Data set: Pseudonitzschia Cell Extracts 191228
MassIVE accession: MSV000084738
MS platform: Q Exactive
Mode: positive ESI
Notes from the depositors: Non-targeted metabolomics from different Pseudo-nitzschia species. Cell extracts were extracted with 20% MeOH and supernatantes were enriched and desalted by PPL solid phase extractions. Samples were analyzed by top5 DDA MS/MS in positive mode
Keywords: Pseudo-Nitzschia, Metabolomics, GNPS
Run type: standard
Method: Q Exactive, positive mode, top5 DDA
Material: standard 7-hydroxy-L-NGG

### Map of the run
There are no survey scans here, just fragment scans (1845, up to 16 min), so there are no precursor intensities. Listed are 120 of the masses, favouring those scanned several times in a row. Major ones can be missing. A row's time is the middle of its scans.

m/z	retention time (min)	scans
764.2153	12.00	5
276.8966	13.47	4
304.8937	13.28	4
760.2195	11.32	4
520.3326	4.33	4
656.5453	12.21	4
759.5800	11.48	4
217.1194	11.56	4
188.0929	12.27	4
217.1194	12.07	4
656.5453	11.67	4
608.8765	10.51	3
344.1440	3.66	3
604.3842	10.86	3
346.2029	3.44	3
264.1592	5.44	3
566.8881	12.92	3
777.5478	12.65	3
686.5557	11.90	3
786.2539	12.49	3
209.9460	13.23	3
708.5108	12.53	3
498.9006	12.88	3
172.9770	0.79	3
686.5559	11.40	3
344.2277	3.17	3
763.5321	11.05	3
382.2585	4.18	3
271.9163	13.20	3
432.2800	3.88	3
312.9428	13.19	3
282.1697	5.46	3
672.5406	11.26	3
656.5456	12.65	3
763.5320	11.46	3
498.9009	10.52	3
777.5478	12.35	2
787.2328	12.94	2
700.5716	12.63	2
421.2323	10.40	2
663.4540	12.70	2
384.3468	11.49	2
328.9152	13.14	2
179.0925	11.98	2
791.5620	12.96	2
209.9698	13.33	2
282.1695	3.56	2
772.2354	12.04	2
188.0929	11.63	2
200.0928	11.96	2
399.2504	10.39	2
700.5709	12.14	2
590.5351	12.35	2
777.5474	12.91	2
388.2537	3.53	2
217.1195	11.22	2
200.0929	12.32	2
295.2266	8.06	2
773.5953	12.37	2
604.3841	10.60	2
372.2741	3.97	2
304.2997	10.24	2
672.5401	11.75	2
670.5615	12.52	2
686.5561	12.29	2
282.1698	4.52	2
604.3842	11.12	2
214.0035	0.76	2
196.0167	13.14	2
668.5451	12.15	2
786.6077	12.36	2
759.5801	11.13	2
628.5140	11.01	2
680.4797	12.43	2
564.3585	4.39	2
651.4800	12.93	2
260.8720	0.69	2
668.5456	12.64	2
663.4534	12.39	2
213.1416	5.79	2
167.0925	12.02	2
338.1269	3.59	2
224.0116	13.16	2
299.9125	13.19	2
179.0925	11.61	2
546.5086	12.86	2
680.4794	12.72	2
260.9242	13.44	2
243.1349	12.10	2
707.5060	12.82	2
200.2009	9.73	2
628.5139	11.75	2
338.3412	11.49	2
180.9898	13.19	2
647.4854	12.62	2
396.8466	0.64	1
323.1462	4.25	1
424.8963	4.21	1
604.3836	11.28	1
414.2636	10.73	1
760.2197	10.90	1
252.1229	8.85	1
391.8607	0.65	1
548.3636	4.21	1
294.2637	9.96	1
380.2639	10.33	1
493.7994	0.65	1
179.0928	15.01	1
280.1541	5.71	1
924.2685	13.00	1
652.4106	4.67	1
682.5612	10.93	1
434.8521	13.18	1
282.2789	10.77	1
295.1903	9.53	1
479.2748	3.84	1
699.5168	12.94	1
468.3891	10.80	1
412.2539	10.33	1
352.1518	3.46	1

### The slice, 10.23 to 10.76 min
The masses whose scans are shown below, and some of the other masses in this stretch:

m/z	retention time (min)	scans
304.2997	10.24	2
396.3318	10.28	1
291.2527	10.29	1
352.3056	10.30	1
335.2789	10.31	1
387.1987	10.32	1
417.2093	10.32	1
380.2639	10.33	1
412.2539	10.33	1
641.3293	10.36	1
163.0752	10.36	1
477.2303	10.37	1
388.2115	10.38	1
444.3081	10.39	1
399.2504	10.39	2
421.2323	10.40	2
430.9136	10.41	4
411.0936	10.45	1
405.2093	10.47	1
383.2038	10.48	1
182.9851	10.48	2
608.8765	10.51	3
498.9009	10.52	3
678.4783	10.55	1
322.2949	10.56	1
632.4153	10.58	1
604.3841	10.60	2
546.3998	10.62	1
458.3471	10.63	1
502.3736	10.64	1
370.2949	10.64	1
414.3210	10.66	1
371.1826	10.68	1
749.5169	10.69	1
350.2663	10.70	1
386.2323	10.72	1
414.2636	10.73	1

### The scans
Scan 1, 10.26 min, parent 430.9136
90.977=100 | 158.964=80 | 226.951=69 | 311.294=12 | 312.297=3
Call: Reads as salt cluster ion. (p = 0.84)

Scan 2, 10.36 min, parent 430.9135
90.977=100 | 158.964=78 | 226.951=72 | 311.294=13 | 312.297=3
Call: Reads as salt cluster ion. (p = 0.84)

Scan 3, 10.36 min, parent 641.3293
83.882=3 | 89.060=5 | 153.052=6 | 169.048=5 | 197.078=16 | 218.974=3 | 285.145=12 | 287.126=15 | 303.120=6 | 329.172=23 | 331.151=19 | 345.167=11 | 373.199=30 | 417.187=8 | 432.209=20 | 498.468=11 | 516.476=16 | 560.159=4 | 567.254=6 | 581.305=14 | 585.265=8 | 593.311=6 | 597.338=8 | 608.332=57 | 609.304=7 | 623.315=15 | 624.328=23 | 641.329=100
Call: Best ion formula, uncertain: C34H50NaO10+.

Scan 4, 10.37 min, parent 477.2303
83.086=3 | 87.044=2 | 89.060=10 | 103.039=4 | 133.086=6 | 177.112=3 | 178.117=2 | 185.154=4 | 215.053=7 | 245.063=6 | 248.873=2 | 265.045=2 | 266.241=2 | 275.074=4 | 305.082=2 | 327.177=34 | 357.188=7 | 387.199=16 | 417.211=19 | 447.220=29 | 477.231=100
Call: Best ion formula, uncertain: C20H38NaO11+. (p = 0.66).
Assigned peaks:
- 477.231 C20H38NaO11+ precursor
- 447.220 C19H36NaO10+ (loss of CH2O)
- 417.211 C18H34NaO9+ (loss of C2H4O2)
- 387.199 C17H32NaO8+ (loss of C3H6O3)
- 275.074 C9H16NaO8+
- 245.063 C8H14NaO7+
- 215.053 C7H12NaO6+
- 185.154 C11H21O2+
- 177.112 C8H17O4+
- 133.086 C6H13O3+
- 103.039 C4H7O3+
- 89.060 C4H9O2+
- 87.044 C4H7O2+
- 83.086 C6H11+

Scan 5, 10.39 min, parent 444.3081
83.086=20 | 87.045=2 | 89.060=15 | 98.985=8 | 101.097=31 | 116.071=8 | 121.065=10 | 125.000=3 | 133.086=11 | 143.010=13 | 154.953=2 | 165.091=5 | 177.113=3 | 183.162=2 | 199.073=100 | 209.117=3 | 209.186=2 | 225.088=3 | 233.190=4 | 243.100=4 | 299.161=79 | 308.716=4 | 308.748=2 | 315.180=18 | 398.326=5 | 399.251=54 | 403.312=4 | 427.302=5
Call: Likely formula C20H43O7P ([M+NH4]+, ion C20H47NO7P+). (p = 0.82).
Assigned peaks:
- 399.251 C18H40O7P+ (loss of C2H7N)
- 243.100 C8H20O6P+
- 233.190 C16H25O+
- 199.073 C6H16O5P+
- 165.091 C10H13O2+
- 143.010 C2H8O5P+
- 133.086 C6H13O3+
- 121.065 C8H9O+
- 101.097 C6H13O+
- 98.985 H4O4P+
- 89.060 C4H9O2+
- 83.086 C6H11+
Possible structures for C20H43O7P [M+NH4]+ (probability):
- CCCCCCOCCOP(=O)(OCCOCCCC)OCCOCCCC (in silico) (10%)
- something else (90%)

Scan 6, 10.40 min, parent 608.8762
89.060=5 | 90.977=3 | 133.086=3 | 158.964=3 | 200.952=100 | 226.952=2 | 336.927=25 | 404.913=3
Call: Reads as inorganic or metal-containing ion. (p = 0.80)

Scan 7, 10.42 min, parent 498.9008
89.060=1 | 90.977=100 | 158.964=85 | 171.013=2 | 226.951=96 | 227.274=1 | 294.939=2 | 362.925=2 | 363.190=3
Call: Reads as salt cluster ion. (p = 0.96)

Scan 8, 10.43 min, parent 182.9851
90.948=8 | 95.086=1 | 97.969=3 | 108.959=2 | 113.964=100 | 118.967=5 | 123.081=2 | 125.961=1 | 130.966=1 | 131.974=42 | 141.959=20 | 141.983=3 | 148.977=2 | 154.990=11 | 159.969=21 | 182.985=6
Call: Reads as inorganic or metal-containing ion. (p = 0.80)

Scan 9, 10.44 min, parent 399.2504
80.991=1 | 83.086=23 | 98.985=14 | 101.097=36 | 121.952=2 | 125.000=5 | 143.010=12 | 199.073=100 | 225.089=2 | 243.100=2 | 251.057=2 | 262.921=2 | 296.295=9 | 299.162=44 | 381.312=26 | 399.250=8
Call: Level 3: C18H39O7P | [M+H]+ | Tri(butoxyethyl)phosphate or isomer | CCCCOCCOP(=O)(OCCOCCCC)OCCOCCCC.
Assigned peaks:
- 399.250 C18H40O7P+ precursor
- 299.162 C12H28O6P+
- 243.100 C8H20O6P+
- 225.089 C8H18O5P+
- 199.073 C6H16O5P+
- 143.010 C2H8O5P+
- 125.000 C2H6O4P+
- 101.097 C6H13O+
- 98.985 H4O4P+
- 83.086 C6H11+

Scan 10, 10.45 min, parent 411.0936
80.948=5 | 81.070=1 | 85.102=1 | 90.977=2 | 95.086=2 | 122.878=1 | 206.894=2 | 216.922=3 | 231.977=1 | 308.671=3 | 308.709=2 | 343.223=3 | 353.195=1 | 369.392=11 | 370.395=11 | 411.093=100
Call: No formula scored well. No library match.

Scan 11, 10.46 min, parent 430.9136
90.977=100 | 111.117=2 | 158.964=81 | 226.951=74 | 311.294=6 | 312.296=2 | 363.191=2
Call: Reads as salt cluster ion. (p = 0.84)

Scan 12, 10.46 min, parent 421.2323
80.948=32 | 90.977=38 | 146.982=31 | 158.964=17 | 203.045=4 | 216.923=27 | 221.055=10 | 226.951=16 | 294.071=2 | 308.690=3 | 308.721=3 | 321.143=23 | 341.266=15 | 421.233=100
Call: Comes out with scan 9, and together they fit one molecule, C18H39O7P, as [M+H]+ there and [M+Na]+ here. That would make the ion C18H39NaO7P+.

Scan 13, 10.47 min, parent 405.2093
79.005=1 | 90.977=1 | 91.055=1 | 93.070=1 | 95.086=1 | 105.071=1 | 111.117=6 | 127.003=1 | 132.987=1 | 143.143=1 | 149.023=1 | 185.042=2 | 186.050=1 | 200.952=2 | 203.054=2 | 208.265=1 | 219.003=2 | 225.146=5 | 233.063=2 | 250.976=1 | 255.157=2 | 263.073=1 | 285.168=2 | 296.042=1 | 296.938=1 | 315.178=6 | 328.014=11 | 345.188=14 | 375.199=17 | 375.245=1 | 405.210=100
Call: Best ion formula, uncertain: C17H34NaO9+.

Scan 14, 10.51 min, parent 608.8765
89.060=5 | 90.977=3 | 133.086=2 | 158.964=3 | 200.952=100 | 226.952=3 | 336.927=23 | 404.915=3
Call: Reads as inorganic or metal-containing ion. (p = 0.80)

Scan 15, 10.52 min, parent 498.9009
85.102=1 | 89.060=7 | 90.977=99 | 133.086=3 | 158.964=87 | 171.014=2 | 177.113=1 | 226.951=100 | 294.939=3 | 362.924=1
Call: Reads as salt cluster ion. (p = 0.96)

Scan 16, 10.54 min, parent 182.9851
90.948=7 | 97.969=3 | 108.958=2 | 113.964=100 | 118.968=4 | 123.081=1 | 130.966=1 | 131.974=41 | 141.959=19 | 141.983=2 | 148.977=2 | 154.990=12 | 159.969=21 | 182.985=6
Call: Reads as inorganic or metal-containing ion. (p = 0.80)

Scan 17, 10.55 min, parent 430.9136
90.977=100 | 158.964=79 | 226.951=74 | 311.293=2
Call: Reads as salt cluster ion. (p = 0.84)

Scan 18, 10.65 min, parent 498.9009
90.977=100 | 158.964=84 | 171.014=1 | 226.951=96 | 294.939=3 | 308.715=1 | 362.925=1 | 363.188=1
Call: Reads as salt cluster ion. (p = 0.96)

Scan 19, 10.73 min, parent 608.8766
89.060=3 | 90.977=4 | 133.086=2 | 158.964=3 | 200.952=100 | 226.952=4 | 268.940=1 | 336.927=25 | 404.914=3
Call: Reads as inorganic or metal-containing ion. (p = 0.80)

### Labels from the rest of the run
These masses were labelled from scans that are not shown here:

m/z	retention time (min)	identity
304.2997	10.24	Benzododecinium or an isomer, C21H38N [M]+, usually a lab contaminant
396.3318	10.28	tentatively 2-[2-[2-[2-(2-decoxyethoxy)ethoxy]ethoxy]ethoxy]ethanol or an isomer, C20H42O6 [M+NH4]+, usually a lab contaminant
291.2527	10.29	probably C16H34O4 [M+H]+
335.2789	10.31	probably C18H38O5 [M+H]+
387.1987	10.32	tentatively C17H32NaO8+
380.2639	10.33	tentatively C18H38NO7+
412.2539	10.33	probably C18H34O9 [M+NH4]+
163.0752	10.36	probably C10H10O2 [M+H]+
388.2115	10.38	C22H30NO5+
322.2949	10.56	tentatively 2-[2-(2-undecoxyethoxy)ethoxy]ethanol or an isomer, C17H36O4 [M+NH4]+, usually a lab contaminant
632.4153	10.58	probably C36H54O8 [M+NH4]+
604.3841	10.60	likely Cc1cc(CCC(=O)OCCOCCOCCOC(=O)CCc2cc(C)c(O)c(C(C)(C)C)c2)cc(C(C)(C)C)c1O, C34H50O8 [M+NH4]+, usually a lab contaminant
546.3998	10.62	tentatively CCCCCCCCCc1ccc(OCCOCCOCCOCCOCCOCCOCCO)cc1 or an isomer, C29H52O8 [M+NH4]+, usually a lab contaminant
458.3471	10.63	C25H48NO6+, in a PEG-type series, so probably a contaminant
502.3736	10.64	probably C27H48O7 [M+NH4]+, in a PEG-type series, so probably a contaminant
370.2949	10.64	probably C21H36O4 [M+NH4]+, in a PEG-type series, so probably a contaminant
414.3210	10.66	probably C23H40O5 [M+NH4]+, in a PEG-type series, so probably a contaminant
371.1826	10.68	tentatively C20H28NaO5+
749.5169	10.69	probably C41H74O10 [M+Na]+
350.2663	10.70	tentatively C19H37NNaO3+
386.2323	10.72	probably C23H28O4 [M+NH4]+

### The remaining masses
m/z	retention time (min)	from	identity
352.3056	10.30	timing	probably [M+NH4]+ of the molecule that gives 335.2789 (C18H38O5)
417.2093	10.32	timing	probably [M+Na]+ of the molecule that gives 412.2539 (C18H34O9)
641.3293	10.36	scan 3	tentatively C34H50NaO10+
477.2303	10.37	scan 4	tentatively C20H38NaO11+
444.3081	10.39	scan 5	probably C20H43O7P [M+NH4]+
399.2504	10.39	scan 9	tentatively Tri(butoxyethyl)phosphate or an isomer, C18H39O7P [M+H]+, usually a lab contaminant
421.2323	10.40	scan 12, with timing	probably [M+Na]+ of the molecule that gives 399.2504 (tentatively Tri(butoxyethyl)phosphate or an isomer), usually a lab contaminant
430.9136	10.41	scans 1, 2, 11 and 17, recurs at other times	probably a salt cluster ion (perhaps background, or a peak's tail)
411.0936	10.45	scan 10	not assigned
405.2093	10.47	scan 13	tentatively C17H34NaO9+
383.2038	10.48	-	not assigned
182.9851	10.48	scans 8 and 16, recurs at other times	probably an inorganic or metal-containing ion (perhaps background, or a peak's tail)
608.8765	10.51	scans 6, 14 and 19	probably an inorganic or metal-containing ion
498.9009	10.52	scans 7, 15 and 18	probably a salt cluster ion
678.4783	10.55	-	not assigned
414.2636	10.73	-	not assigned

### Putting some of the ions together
- At 10.31 min, 2 masses probably come from one molecule, C18H38O5: 335.2789 [M+H]+ and 352.3056 [M+NH4]+.
- At 10.33 min, 2 masses probably come from one molecule, C18H34O9: 412.2539 [M+NH4]+ and 417.2093 [M+Na]+.
- At 10.39 min, 2 masses probably come from one molecule, tentatively Tri(butoxyethyl)phosphate or an isomer (C18H39O7P), usually a lab contaminant: 399.2504 [M+H]+ and 421.2323 [M+Na]+.